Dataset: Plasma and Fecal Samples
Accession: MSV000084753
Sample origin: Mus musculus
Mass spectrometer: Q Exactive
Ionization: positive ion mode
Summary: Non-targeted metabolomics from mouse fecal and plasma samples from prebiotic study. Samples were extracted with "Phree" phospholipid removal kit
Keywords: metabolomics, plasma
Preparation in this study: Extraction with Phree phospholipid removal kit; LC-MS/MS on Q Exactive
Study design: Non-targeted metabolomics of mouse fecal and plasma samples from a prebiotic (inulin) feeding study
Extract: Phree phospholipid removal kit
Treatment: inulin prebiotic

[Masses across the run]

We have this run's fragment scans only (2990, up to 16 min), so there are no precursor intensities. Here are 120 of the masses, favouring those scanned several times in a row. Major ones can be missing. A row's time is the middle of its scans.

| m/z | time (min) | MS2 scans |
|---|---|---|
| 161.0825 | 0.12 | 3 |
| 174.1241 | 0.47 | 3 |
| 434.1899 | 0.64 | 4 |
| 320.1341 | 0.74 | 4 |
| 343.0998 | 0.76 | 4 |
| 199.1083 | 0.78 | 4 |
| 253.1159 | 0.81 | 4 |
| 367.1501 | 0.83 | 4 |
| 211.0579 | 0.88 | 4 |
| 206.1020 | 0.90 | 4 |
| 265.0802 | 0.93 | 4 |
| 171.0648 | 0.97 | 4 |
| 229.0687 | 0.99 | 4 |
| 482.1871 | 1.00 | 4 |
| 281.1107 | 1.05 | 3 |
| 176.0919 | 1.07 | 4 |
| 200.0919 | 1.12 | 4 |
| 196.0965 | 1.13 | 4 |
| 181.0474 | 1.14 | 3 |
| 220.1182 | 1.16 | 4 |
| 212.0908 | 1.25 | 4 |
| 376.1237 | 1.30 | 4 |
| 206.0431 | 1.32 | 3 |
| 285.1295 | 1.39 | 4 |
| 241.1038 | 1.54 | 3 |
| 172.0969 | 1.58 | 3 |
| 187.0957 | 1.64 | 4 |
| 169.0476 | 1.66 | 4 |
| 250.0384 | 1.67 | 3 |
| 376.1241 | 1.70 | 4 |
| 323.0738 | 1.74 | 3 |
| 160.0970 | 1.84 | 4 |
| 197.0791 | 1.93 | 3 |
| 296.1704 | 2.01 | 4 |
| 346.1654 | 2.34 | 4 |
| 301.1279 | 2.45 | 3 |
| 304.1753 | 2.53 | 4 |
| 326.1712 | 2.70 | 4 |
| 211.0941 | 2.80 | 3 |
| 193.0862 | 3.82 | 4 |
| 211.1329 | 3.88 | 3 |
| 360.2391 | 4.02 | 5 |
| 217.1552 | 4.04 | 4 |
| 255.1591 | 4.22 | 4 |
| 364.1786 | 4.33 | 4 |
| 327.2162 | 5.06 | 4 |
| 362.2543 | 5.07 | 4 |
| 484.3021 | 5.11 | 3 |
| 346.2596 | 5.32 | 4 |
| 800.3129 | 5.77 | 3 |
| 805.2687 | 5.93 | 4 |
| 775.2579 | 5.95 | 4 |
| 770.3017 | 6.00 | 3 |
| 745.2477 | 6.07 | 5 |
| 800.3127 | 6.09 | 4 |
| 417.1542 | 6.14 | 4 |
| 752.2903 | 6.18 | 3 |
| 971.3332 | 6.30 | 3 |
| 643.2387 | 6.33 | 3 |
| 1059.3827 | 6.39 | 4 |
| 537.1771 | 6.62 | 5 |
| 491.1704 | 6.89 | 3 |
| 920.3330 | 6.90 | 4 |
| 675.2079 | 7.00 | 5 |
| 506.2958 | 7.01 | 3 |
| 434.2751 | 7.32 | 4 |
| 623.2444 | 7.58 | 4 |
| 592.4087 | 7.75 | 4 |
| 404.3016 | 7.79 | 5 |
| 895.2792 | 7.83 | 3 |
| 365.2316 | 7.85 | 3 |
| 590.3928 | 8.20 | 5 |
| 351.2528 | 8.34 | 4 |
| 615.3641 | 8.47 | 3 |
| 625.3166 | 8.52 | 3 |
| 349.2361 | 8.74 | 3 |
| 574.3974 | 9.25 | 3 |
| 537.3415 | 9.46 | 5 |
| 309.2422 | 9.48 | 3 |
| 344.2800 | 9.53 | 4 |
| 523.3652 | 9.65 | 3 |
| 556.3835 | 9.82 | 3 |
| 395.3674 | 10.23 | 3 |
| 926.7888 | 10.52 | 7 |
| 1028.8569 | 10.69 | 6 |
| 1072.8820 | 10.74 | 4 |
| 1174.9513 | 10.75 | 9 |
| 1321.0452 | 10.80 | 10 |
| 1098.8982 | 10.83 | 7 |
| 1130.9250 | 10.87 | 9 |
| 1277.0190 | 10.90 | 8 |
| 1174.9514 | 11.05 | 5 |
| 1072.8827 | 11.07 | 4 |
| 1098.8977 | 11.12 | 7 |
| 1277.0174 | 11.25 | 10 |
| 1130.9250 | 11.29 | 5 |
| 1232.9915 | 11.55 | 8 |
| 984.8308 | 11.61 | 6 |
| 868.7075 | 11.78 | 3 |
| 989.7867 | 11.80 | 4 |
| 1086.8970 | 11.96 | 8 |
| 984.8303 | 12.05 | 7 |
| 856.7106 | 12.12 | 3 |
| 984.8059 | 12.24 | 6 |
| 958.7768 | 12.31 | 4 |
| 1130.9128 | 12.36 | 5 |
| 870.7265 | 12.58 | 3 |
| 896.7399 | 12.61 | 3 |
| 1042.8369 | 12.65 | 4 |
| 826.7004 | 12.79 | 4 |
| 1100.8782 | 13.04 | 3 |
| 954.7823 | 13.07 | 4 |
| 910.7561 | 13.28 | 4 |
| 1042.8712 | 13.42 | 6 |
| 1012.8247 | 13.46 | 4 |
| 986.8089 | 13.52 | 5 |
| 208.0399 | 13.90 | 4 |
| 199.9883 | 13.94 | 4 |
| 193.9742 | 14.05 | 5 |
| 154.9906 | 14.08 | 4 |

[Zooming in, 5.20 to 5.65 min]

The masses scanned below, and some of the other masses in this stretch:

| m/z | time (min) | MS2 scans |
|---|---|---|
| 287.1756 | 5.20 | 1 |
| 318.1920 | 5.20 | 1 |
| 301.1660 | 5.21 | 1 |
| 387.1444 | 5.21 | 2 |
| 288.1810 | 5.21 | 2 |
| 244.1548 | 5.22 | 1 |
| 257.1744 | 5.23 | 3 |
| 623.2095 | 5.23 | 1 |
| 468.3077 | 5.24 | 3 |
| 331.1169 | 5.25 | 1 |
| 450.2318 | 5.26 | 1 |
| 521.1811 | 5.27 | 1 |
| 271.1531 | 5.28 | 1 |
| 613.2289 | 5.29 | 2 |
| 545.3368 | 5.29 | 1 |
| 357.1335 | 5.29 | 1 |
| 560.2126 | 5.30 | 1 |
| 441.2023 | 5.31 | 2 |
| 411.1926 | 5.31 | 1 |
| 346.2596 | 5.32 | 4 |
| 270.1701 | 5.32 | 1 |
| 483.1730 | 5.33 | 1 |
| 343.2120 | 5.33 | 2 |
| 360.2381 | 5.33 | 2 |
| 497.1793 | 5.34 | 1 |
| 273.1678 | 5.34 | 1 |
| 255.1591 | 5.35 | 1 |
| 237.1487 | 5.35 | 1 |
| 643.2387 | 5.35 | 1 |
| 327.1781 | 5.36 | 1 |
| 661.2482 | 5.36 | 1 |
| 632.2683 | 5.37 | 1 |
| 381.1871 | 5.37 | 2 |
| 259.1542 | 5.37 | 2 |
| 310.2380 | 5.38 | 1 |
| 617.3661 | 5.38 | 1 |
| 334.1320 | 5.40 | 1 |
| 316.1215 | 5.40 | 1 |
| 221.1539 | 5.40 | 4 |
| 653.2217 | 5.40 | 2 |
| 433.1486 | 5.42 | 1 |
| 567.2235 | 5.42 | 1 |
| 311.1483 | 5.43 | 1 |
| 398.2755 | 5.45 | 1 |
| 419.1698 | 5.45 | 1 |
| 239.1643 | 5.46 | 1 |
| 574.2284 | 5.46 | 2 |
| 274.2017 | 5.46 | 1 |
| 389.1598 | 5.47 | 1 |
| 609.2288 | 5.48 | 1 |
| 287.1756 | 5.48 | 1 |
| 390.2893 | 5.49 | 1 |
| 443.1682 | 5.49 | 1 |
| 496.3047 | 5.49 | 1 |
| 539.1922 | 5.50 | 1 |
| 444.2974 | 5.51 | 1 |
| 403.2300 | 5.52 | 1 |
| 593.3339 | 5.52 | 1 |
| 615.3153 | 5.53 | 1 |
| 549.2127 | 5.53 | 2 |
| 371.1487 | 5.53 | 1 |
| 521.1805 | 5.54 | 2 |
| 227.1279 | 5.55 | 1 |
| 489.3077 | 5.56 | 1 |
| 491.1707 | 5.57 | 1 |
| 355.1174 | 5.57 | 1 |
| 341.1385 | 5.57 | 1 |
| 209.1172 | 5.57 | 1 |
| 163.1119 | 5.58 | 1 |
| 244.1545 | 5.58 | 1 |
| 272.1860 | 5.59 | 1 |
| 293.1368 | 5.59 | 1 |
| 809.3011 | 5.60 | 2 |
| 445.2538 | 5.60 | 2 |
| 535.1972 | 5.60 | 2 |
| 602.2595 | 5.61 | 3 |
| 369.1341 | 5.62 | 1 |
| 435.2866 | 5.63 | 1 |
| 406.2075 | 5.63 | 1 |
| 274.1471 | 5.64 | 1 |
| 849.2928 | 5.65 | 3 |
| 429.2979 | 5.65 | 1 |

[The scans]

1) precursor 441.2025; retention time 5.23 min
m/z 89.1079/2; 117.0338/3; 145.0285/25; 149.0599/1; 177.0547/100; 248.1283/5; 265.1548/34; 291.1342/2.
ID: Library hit: Diferuloyl putrescine; C24H28N2O6; [M+H]+; COc1cc(C=CC(=O)NCCCCNC(=O)C=Cc2ccc(O)c(OC)c2)ccc1O.
Fragment ions: 117.0338: C8H5O+ | 145.0285: C9H5O2+ | 149.0599: C9H9O2+ (*C=Cc1ccc(O)c(OC)c1) | 177.0547: C10H9O3+ feruloyl acylium | 248.1283: C14H18NO3+ (*CCCCNC(=O)C=Cc1ccc(O)c(OC)c1) | 265.1548: C14H21N2O3+ (*NCCCCNC(=O)C=Cc1ccc(O)c(OC)c1) | 291.1342: C15H19N2O4+ (*C(=O)NCCCCNC(=O)C=Cc1ccc(O)c(OC)c1)

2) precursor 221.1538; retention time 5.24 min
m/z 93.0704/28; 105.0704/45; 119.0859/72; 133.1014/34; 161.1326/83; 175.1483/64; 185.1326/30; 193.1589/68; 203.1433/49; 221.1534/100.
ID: Ion formula C14H21O2+; adduct and structure open.
Fragment ions: 93.0704: C7H9+ | 105.0704: C8H9+ | 119.0859: C9H11+ | 133.1014: C10H13+ | 161.1326: C12H17+ | 175.1483: C13H19+ | 185.1326: C14H17+ | 193.1589: C13H21O+ | 203.1433: C14H19O+ | 221.1534: C14H21O2+ (precursor)

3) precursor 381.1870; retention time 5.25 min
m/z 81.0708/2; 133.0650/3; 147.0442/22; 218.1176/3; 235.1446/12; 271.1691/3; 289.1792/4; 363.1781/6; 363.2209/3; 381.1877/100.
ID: Mass differences fit H2O to 363.1781.

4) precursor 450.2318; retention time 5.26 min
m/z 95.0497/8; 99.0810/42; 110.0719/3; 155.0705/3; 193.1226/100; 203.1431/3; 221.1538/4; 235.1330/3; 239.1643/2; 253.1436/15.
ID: Fragments with one fitting formula: 99.0810 C6H11O+, 95.0497 C6H7O+. Formula candidates: C20H36NO10+ 0.21.

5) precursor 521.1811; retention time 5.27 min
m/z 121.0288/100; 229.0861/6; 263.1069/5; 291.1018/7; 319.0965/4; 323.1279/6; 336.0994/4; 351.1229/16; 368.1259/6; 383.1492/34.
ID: Ion formula C29H29O9+; adduct and structure open.
Fragment ions: 121.0288: C7H5O2+ | 229.0861: C14H13O3+ | 263.1069: C18H15O2+ | 291.1018: C19H15O3+ | 323.1279: C20H19O4+ | 351.1229: C21H19O5+ | 383.1492: C22H23O6+

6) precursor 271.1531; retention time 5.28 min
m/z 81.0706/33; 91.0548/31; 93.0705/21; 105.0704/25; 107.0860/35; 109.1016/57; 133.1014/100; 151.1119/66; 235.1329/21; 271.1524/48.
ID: Ion formula C14H23O5+; adduct and structure open.
Fragment ions: 81.0706: C6H9+ | 91.0548: C7H7+ | 93.0705: C7H9+ | 105.0704: C8H9+ | 107.0860: C8H11+ | 109.1016: C8H13+ | 133.1014: C10H13+ | 151.1119: C10H15O+ | 235.1329: C14H19O3+ | 271.1524: C14H23O5+ (precursor)

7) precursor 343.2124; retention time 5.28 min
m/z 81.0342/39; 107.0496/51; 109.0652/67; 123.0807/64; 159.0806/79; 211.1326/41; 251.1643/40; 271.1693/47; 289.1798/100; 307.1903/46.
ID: Ion formula C18H31O6+; adduct and structure open.
Fragment ions: 81.0342: C5H5O+ | 107.0496: C7H7O+ | 109.0652: C7H9O+ | 123.0807: C8H11O+ | 159.0806: C11H11O+ | 211.1326: C12H19O3+ | 251.1643: C15H23O3+ | 271.1693: C18H23O2+ | 289.1798: C18H25O3+ | 307.1903: C18H27O4+

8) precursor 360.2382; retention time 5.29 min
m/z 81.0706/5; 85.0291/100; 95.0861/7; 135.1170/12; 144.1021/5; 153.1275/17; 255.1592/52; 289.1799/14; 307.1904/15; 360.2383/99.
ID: acylcarnitine; CAR 11:1;O2; C18H33NO6; [M+H]+.
Fragment ions: 81.0706: C6H9+ | 85.0291: C4H5O2+ | 95.0861: C7H11+ | 135.1170: C10H15+ | 144.1021: C7H14NO2+ | 153.1275: C10H17O+ | 255.1592: C14H23O4+ | 289.1799: C18H25O3+ | 307.1904: C18H27O4+ | 360.2383: C18H34NO6+ (precursor)

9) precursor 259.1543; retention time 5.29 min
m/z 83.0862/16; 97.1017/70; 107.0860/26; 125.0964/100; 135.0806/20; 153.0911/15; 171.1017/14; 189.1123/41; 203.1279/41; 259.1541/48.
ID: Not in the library, but it fragments like Diethyl 2-methyl-3-oxosuccinate (CCOC(=O)C(=O)C(C)C(=O)OCC) offset by +56.0626 = +C4H8. That gives C13H22O5 ([M+H]+). Treat the relationship as a lead only.
Fragment ions: 83.0862: C6H11+ | 97.1017: C7H13+ | 107.0860: C8H11+ | 125.0964: C8H13O+ | 135.0806: C9H11O+ | 153.0911: C9H13O2+ | 203.1279: C10H19O4+ | 259.1541: C13H23O5+ (precursor)

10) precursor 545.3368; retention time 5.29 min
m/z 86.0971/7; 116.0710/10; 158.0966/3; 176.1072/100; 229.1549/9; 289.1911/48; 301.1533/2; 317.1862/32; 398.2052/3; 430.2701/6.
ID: C29H45N4O6+; most likely C29H44N4O6 as [M+H]+. No structure assigned.
Fragment ions: 86.0971: C5H12N+ | 116.0710: C5H10NO2+ | 176.1072: C11H14NO+ | 229.1549: C11H21N2O3+ | 289.1911: C17H25N2O2+ | 317.1862: C18H25N2O3+ | 430.2701: C24H36N3O4+

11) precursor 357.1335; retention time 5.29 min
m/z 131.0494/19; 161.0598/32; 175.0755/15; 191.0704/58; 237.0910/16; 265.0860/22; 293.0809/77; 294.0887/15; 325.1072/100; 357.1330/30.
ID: Ion formula C20H21O6+; adduct and structure open.
Fragment ions: 131.0494: C9H7O+ | 161.0598: C10H9O2+ | 175.0755: C11H11O2+ | 191.0704: C11H11O3+ | 237.0910: C16H13O2+ | 265.0860: C17H13O3+ | 293.0809: C18H13O4+ | 294.0887: C18H14O4+• | 325.1072: C19H17O5+ | 357.1330: C20H21O6+ (precursor)

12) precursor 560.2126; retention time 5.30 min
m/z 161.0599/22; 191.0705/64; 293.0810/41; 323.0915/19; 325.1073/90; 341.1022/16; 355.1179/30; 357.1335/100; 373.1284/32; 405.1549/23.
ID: Tentative composition C28H34NO11+.
Fragment ions: 161.0599: C10H9O2+ | 191.0705: C11H11O3+ | 293.0810: C18H13O4+ | 323.0915: C19H15O5+ | 325.1073: C19H17O5+ | 341.1022: C19H17O6+ | 355.1179: C20H19O6+ | 357.1335: C20H21O6+ | 373.1284: C20H21O7+ | 405.1549: C21H25O8+

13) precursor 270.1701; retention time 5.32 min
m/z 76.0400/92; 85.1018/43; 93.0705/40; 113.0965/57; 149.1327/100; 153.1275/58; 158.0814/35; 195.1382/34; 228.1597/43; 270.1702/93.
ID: Ion formula C14H24NO4+; adduct and structure open. Class: Carboxylic acids and derivatives.
Fragment ions: 76.0400: C2H6NO2+ | 85.1018: C6H13+ | 93.0705: C7H9+ | 113.0965: C7H13O+ | 149.1327: C11H17+ | 153.1275: C10H17O+ | 158.0814: C7H12NO3+ | 195.1382: C12H19O2+ | 228.1597: C12H22NO3+ | 270.1702: C14H24NO4+ (precursor)

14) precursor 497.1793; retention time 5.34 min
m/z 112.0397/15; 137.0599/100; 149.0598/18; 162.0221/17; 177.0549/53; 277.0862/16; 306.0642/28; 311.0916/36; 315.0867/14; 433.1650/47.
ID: C27H29O9+; most likely C27H28O9 as [M+H]+. No structure assigned.
Fragment ions: 137.0599: C8H9O2+ | 149.0598: C9H9O2+ | 177.0549: C10H9O3+ | 277.0862: C18H13O3+ | 311.0916: C18H15O5+ | 315.0867: C17H15O6+ | 433.1650: C26H25O6+

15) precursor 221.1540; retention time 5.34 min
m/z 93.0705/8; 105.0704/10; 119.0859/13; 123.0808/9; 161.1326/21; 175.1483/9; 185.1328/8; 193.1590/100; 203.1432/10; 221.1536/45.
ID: Ion formula C14H21O2+; adduct and structure open.
Fragment ions: 93.0705: C7H9+ | 105.0704: C8H9+ | 119.0859: C9H11+ | 123.0808: C8H11O+ | 161.1326: C12H17+ | 175.1483: C13H19+ | 185.1328: C14H17+ | 193.1590: C13H21O+ | 203.1432: C14H19O+ | 221.1536: C14H21O2+ (precursor)

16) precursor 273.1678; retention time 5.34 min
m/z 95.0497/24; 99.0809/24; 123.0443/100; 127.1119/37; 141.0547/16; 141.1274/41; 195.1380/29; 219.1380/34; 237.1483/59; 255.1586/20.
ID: Mass differences fit H2O to 255.1586, 2 H2O to 237.1483. Fragments with one fitting formula: 141.1274 C9H17O+, 141.0547 C7H9O3+.

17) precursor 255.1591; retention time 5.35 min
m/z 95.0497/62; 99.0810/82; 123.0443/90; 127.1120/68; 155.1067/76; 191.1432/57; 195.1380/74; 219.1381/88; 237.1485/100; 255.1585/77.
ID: Ion formula C14H23O4+; adduct and structure open.
Fragment ions: 95.0497: C6H7O+ | 99.0810: C6H11O+ | 123.0443: C7H7O2+ | 127.1120: C8H15O+ | 155.1067: C9H15O2+ | 191.1432: C13H19O+ | 195.1380: C12H19O2+ | 219.1381: C14H19O2+ | 237.1485: C14H21O3+ | 255.1585: C14H23O4+ (precursor)

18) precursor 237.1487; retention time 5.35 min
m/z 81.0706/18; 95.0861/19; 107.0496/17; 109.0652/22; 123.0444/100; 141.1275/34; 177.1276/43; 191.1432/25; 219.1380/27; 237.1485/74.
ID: Ion formula C14H21O3+; adduct and structure open.
Fragment ions: 81.0706: C6H9+ | 95.0861: C7H11+ | 107.0496: C7H7O+ | 109.0652: C7H9O+ | 123.0444: C7H7O2+ | 141.1275: C9H17O+ | 177.1276: C12H17O+ | 191.1432: C13H19O+ | 219.1380: C14H19O2+ | 237.1485: C14H21O3+ (precursor)

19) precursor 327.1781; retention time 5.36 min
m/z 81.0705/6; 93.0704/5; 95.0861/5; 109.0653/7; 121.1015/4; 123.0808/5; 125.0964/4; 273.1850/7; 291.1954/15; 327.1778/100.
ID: Fragments with one fitting formula: 125.0964 C8H13O+, 123.0808 C8H11O+, 121.1015 C9H13+, 109.0653 C7H9O+, 95.0861 C7H11+, 93.0704 C7H9+, 81.0705 C6H9+.

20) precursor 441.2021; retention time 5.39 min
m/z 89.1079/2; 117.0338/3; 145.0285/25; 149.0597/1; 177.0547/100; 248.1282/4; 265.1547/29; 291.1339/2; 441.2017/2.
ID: Level 2: Diferuloyl putrescine | C24H28N2O6 | [M+H]+ | COc1cc(C=CC(=O)NCCCCNC(=O)C=Cc2ccc(O)c(OC)c2)ccc1O. (Phenols).
Fragment ions: 117.0338: C8H5O+ | 145.0285: C9H5O2+ | 149.0597: C9H9O2+ (*C=Cc1ccc(O)c(OC)c1) | 177.0547: C10H9O3+ feruloyl acylium | 248.1282: C14H18NO3+ (*CCCCNC(=O)C=Cc1ccc(O)c(OC)c1) | 265.1547: C14H21N2O3+ (*NCCCCNC(=O)C=Cc1ccc(O)c(OC)c1) | 291.1339: C15H19N2O4+ (*C(=O)NCCCCNC(=O)C=Cc1ccc(O)c(OC)c1) | 441.2017: C24H29N2O6+ (precursor)

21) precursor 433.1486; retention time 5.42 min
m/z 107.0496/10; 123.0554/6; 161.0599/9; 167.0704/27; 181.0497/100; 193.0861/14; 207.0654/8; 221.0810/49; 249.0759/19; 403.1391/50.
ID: C22H25O9+; most likely C22H24O9 as [M+H]+. No structure assigned.
Fragment ions: 107.0496: C7H7O+ | 161.0599: C10H9O2+ | 167.0704: C9H11O3+ | 181.0497: C9H9O4+ | 193.0861: C11H13O3+ | 207.0654: C11H11O4+ | 221.0810: C12H13O4+ | 249.0759: C13H13O5+ | 403.1391: C21H23O8+
Possible structures for C22H24O9 [M+H]+ (probability): C=C(C(=O)c1cc(OC)c(O)c(OC)c1)C(CO)C(=O)c1cc(OC)c(O)c(OC)c1 18% | COc1cc(C2OC(=O)C3C(c4cc(OC)c(O)c(OC)c4)OCC23)cc(OC)c1O (in silico) 9% | none of these 73%

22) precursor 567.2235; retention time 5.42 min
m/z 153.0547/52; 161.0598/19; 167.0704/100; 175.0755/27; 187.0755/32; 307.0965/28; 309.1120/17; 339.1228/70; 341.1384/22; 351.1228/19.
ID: Tentative composition C31H35O10+.
Fragment ions: 153.0547: C8H9O3+ | 161.0598: C10H9O2+ | 167.0704: C9H11O3+ | 175.0755: C11H11O2+ | 187.0755: C12H11O2+ | 307.0965: C19H15O4+ | 309.1120: C19H17O4+ | 339.1228: C20H19O5+ | 341.1384: C20H21O5+ | 351.1228: C21H19O5+

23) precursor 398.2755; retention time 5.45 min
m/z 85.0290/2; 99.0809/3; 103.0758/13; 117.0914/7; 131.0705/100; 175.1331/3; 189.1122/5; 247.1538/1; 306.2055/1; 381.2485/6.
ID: C18H40NO8+; most likely C18H36O8 as [M+NH4]+. No structure assigned. Class: Organooxygen compounds.
Fragment ions: 103.0758: C5H11O2+ | 117.0914: C6H13O2+ | 131.0705: C6H11O3+ | 189.1122: C9H17O4+ | 381.2485: C18H37O8+
Possible structures for C18H36O8 [M+NH4]+ (probability): CC(O)COC(C)COC(C)COC(C)COC(C)COC(C)C(=O)O (in silico) 14% | CC(O)COC(C)COC(C)COC(C)C(=O)OC(C)COC(C)CO 5% | none of these 81%

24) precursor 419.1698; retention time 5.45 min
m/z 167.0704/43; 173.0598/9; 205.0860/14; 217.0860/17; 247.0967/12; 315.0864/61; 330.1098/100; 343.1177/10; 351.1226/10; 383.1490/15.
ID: Tentatively syringaresinol, COc1cc(C2OCC3C(c4cc(OC)c(O)c(OC)c4)OCC23)cc(OC)c1O (C22H26O8, [M+H]+).
Fragment ions: 167.0704: C9H11O3+ | 173.0598: C11H9O2+ | 205.0860: C12H13O3+ | 217.0860: C13H13O3+ | 247.0967: C14H15O4+ | 315.0864: C17H15O6+ | 330.1098: C18H18O6+• | 343.1177: C19H19O6+ | 351.1226: C21H19O5+ | 383.1490: C22H23O6+
Possible structures for C22H26O8 [M+H]+ (probability): syringaresinol, COc1cc(C2OCC3C(c4cc(OC)c(O)c(OC)c4)OCC23)cc(OC)c1O 67% | none of these 33%

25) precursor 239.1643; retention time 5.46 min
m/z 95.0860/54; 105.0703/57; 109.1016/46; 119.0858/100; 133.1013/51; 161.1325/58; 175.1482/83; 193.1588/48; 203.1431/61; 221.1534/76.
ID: Ion formula C14H23O3+; adduct and structure open.
Fragment ions: 95.0860: C7H11+ | 105.0703: C8H9+ | 109.1016: C8H13+ | 119.0858: C9H11+ | 133.1013: C10H13+ | 161.1325: C12H17+ | 175.1482: C13H19+ | 193.1588: C13H21O+ | 203.1431: C14H19O+ | 221.1534: C14H21O2+

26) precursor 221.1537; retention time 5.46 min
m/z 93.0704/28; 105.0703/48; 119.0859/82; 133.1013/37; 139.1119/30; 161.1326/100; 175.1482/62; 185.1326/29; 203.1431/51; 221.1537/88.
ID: Ion formula C14H21O2+; adduct and structure open.
Fragment ions: 93.0704: C7H9+ | 105.0703: C8H9+ | 119.0859: C9H11+ | 133.1013: C10H13+ | 139.1119: C9H15O+ | 161.1326: C12H17+ | 175.1482: C13H19+ | 185.1326: C14H17+ | 203.1431: C14H19O+ | 221.1537: C14H21O2+ (precursor)

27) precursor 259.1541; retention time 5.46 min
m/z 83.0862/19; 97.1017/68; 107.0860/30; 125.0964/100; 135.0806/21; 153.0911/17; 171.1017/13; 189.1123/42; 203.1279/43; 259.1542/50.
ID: Ion formula C13H23O5+; adduct and structure open.
Fragment ions: 83.0862: C6H11+ | 97.1017: C7H13+ | 107.0860: C8H11+ | 125.0964: C8H13O+ | 135.0806: C9H11O+ | 153.0911: C9H13O2+ | 171.1017: C9H15O3+ | 189.1123: C9H17O4+ | 203.1279: C10H19O4+ | 259.1542: C13H23O5+ (precursor)

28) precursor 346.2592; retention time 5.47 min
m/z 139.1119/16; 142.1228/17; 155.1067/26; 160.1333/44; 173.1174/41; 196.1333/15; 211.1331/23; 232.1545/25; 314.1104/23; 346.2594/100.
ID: C18H36NO5+; most likely C18H35NO5 as [M+H]+. No structure assigned.
Fragment ions: 139.1119: C9H15O+ | 142.1228: C8H16NO+ | 155.1067: C9H15O2+ | 160.1333: C8H18NO2+ | 173.1174: C9H17O3+ | 232.1545: C11H22NO4+ | 346.2594: C18H36NO5+ (precursor)

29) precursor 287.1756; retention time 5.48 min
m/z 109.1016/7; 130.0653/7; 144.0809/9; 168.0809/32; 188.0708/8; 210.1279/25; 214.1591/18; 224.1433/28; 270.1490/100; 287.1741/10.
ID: Likely CCCCCC1NC(C(=O)O)Cc2c1[nH]c1ccccc21 (C17H22N2O2, [M+H]+).
Fragment ions: 109.1016: C8H13+ | 130.0653: C9H8N+ indolylmethyl (quinolinium) | 144.0809: C10H10N+ | 168.0809: C12H10N+ | 188.0708: C11H10NO2+ | 210.1279: C15H16N+ | 214.1591: C15H20N+ | 224.1433: C16H18N+ | 270.1490: C17H20NO2+ | 287.1741: C17H23N2O2+ (precursor)
Possible structures for C17H22N2O2 [M+H]+ (probability): CCCCCC1NC(C(=O)O)Cc2c1[nH]c1ccccc21 70% | none of these 30%

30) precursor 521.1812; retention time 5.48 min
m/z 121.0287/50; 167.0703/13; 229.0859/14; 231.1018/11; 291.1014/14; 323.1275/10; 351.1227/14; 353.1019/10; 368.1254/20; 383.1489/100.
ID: C29H29O9+; most likely C29H28O9 as [M+H]+. No structure assigned.
Fragment ions: 121.0287: C7H5O2+ | 167.0703: C9H11O3+ | 229.0859: C14H13O3+ | 231.1018: C14H15O3+ | 291.1014: C19H15O3+ | 323.1275: C20H19O4+ | 351.1227: C21H19O5+ | 353.1019: C20H17O6+ | 368.1254: C21H20O6+• | 383.1489: C22H23O6+

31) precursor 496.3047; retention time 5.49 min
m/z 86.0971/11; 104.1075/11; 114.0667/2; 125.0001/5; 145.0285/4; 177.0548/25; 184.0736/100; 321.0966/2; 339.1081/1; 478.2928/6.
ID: [M+H]+ of PC 15:0, C23H46NO8P.
Fragment ions: 86.0971: C5H12N+ | 104.1075: C5H14NO+ | 125.0001: C2H6O4P+ | 145.0285: C9H5O2+ | 177.0548: C10H9O3+ | 184.0736: C5H15NO4P+ | 478.2928: C23H45NO7P+

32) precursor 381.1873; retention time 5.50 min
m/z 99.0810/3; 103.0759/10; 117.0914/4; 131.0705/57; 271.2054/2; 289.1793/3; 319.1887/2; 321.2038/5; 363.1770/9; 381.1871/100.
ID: Tentative composition C15H29N2O9+. This spectrum alone may not be enough to confirm it.
Fragment ions: 99.0810: C6H11O+ | 103.0759: C5H11O2+ | 117.0914: C6H13O2+ | 131.0705: C6H11O3+ | 363.1770: C15H27N2O8+ | 381.1871: C15H29N2O9+ (precursor)

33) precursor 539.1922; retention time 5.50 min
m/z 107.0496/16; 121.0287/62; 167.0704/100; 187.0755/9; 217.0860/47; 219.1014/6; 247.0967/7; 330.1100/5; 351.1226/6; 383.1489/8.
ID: C29H31O10+; most likely C29H30O10 as [M+H]+. No structure assigned.
Fragment ions: 107.0496: C7H7O+ | 121.0287: C7H5O2+ | 167.0704: C9H11O3+ | 187.0755: C12H11O2+ | 217.0860: C13H13O3+ | 219.1014: C13H15O3+ | 247.0967: C14H15O4+ | 351.1226: C21H19O5+ | 383.1489: C22H23O6+

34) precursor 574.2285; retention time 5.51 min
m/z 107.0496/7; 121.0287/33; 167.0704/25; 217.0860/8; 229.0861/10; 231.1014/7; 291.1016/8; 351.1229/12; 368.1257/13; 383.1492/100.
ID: C29H36NO11+; most likely C29H32O11 as [M+NH4]+. No structure assigned.
Fragment ions: 107.0496: C7H7O+ | 121.0287: C7H5O2+ | 167.0704: C9H11O3+ | 217.0860: C13H13O3+ | 229.0861: C14H13O3+ | 231.1014: C14H15O3+ | 291.1016: C19H15O3+ | 351.1229: C21H19O5+ | 368.1257: C21H20O6+• | 383.1492: C22H23O6+
Possible structures for C29H32O11 [M+NH4]+ (probability): SP(8-8)S, COc1cc(C(O)C2COC(c3cc(OC)c(O)c(OC)c3)C2COC(=O)c2ccc(O)cc2)cc(OC)c1O 25% | none of these 75%

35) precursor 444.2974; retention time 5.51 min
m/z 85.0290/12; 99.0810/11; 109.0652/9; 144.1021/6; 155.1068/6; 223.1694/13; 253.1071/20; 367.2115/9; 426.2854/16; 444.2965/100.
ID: Tentative composition C23H42NO7+.
Fragment ions: 85.0290: C4H5O2+ | 99.0810: C6H11O+ | 109.0652: C7H9O+ | 144.1021: C7H14NO2+ | 155.1068: C9H15O2+ | 223.1694: C14H23O2+ | 367.2115: C20H31O6+ | 426.2854: C23H40NO6+ | 444.2965: C23H42NO7+ (precursor)

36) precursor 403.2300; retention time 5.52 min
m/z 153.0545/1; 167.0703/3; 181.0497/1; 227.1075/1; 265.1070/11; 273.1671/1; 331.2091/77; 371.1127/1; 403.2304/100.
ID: Elutes with scan 23, and the two masses fit one molecule, C18H36O8, as [M+NH4]+ there and [M+Na]+ here. So this ion is probably C18H36NaO8+.
Fragment ions: 167.0703: C9H11O3+ | 331.2091: C15H32NaO6+ | 403.2304: C18H36NaO8+ (precursor)

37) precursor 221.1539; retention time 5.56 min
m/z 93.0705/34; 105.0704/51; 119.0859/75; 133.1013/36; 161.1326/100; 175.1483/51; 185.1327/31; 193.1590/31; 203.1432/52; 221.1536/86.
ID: Ion formula C14H21O2+; adduct and structure open.
Fragment ions: 93.0705: C7H9+ | 105.0704: C8H9+ | 119.0859: C9H11+ | 133.1013: C10H13+ | 161.1326: C12H17+ | 175.1483: C13H19+ | 185.1327: C14H17+ | 193.1590: C13H21O+ | 203.1432: C14H19O+ | 221.1536: C14H21O2+ (precursor)

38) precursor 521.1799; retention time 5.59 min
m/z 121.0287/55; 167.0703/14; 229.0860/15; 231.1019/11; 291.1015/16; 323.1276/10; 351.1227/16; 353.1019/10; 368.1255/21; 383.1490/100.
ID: C29H29O9+; most likely C29H28O9 as [M+H]+. No structure assigned.
Fragment ions: 121.0287: C7H5O2+ | 167.0703: C9H11O3+ | 229.0860: C14H13O3+ | 231.1019: C14H15O3+ | 291.1015: C19H15O3+ | 323.1276: C20H19O4+ | 351.1227: C21H19O5+ | 353.1019: C20H17O6+ | 368.1255: C21H20O6+• | 383.1490: C22H23O6+

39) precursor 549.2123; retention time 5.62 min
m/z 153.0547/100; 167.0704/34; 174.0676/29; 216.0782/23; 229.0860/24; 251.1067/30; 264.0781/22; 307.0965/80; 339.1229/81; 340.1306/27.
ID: Tentative composition C31H33O9+.
Fragment ions: 153.0547: C8H9O3+ | 167.0704: C9H11O3+ | 174.0676: C11H10O2+• | 216.0782: C13H12O3+• | 229.0860: C14H13O3+ | 251.1067: C17H15O2+ | 264.0781: C17H12O3+• | 307.0965: C19H15O4+ | 339.1229: C20H19O5+ | 340.1306: C20H20O5+•

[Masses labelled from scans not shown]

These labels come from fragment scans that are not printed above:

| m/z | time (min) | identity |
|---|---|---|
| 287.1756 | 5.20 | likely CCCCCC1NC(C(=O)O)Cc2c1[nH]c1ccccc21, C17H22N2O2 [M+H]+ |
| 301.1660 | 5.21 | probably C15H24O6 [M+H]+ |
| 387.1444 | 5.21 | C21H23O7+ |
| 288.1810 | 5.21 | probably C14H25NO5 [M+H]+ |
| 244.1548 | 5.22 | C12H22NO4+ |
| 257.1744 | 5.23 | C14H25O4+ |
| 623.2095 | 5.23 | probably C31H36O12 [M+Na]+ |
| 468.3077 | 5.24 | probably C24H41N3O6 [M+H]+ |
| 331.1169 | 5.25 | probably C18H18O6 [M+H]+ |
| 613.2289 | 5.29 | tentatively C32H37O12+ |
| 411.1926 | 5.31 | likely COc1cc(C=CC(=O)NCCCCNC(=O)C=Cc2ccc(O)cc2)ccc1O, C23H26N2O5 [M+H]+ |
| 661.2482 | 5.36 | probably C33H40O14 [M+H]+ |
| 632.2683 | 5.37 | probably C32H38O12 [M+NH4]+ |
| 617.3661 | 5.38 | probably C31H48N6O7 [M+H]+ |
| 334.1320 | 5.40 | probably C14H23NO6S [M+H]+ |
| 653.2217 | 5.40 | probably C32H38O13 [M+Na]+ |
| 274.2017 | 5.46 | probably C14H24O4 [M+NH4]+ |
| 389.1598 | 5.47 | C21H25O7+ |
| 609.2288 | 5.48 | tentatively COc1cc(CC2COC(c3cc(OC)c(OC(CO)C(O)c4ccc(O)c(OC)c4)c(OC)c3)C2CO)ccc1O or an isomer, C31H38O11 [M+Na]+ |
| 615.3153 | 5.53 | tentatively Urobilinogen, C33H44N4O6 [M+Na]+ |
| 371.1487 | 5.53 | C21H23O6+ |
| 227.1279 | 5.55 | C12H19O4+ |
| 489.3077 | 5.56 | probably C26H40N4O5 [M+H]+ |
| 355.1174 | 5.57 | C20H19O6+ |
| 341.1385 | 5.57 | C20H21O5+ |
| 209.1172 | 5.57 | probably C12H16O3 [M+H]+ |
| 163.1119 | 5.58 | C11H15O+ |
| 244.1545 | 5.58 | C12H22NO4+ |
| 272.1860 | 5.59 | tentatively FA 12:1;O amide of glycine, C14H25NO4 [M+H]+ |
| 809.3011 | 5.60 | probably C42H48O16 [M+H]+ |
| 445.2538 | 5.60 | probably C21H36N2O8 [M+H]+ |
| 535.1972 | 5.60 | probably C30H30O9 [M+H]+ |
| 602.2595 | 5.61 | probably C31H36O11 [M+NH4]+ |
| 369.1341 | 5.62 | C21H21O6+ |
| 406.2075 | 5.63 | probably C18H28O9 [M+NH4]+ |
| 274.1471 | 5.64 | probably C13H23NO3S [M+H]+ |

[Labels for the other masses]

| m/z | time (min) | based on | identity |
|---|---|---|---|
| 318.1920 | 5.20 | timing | probably [M+NH4]+ of the molecule that gives 301.1660 (C15H24O6) |
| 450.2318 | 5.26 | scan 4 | unknown |
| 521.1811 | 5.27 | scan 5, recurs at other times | C29H29O9+ (perhaps background, or a peak's tail) |
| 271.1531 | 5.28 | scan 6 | C14H23O5+ |
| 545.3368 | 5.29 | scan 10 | probably C29H44N4O6 [M+H]+ |
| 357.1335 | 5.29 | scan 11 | C20H21O6+ |
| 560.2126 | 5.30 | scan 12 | tentatively C28H34NO11+ |
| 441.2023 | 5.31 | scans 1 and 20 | putatively Diferuloyl putrescine, C24H28N2O6 [M+H]+ |
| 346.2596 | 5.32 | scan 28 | probably C18H35NO5 [M+H]+ |
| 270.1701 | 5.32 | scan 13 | C14H24NO4+ |
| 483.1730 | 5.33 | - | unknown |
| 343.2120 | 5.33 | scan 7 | C18H31O6+ |
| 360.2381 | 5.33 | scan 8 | CAR 11:1;O2, C18H33NO6 [M+H]+ |
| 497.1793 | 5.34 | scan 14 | probably C27H28O9 [M+H]+ |
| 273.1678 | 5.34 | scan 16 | unknown |
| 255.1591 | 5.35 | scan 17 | C14H23O4+ |
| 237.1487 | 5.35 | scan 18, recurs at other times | C14H21O3+ (perhaps background, or a peak's tail) |
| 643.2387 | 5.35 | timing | probably [M+H-H2O]+ of the molecule that gives 661.2482 (C33H40O14) |
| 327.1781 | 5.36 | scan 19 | unknown |
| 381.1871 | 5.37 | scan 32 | tentatively C15H29N2O9+ |
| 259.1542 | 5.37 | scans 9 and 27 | probably C13H22O5 [M+H]+ |
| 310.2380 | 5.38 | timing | probably [M+H-2H2O]+ of the molecule that gives 346.2596 (C18H35NO5) |
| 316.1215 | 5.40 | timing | probably [M+H-H2O]+ of the molecule that gives 334.1320 (C14H23NO6S) |
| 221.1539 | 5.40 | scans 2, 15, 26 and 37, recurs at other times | C14H21O2+ (perhaps background, or a peak's tail) |
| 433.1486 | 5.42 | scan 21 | probably C22H24O9 [M+H]+ |
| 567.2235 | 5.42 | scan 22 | tentatively C31H35O10+ |
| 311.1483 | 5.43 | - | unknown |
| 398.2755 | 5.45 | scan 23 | probably C18H36O8 [M+NH4]+ |
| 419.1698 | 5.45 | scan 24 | tentatively syringaresinol, C22H26O8 [M+H]+ |
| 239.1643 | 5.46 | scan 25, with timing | probably [M+H-H2O]+ of the molecule that gives 274.2017 (C14H24O4) |
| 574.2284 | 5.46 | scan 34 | probably C29H32O11 [M+NH4]+ |
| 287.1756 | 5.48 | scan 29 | likely CCCCCC1NC(C(=O)O)Cc2c1[nH]c1ccccc21, C17H22N2O2 [M+H]+ |
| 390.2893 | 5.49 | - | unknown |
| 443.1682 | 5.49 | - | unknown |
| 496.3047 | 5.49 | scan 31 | PC 15:0, C23H46NO8P [M+H]+ |
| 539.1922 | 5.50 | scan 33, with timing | probably [M+H-H2O]+ of the molecule that gives 574.2284 (C29H32O11) |
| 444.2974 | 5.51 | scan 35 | tentatively C23H42NO7+ |
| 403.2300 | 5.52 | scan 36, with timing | probably [M+Na]+ of the molecule that gives 398.2755 (C18H36O8) |
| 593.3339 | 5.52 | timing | probably [M+H]+ of the molecule that gives 615.3153 (tentatively Urobilinogen) |
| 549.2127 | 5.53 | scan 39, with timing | probably [M+H-2H2O]+ of the molecule that gives 602.2595 (C31H36O11) |
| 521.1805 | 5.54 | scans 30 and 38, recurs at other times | probably C29H28O9 [M+H]+ (perhaps background, or a peak's tail) |
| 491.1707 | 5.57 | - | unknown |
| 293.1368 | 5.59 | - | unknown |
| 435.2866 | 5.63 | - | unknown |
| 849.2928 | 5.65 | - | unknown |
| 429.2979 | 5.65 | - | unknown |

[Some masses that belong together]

- At 5.21 min, 2 masses probably come from one molecule, C15H24O6: 301.1660 [M+H]+ and 318.1920 [M+NH4]+.
- At 5.32 min, 2 masses probably come from one molecule, C18H35NO5: 346.2596 [M+H]+ and 310.2380 [M+H-2H2O]+.
- At 5.36 min, 2 masses probably come from one molecule, C33H40O14: 661.2482 [M+H]+ and 643.2387 [M+H-H2O]+.
- At 5.40 min, 2 masses probably come from one molecule, C14H23NO6S: 334.1320 [M+H]+ and 316.1215 [M+H-H2O]+.
- At 5.45 min, 2 masses probably come from one molecule, C18H36O8: 398.2755 [M+NH4]+ and 403.2300 [M+Na]+.
- At 5.46 min, 2 masses probably come from one molecule, C29H32O11: 574.2284 [M+NH4]+ and 539.1922 [M+H-H2O]+.
- At 5.46 min, 2 masses probably come from one molecule, C14H24O4: 274.2017 [M+NH4]+ and 239.1643 [M+H-H2O]+.
- At 5.53 min, 2 masses probably come from one molecule, tentatively Urobilinogen (C33H44N4O6): 615.3153 [M+Na]+ and 593.3339 [M+H]+.
- At 5.61 min, 2 masses probably come from one molecule, C31H36O11: 602.2595 [M+NH4]+ and 549.2127 [M+H-2H2O]+.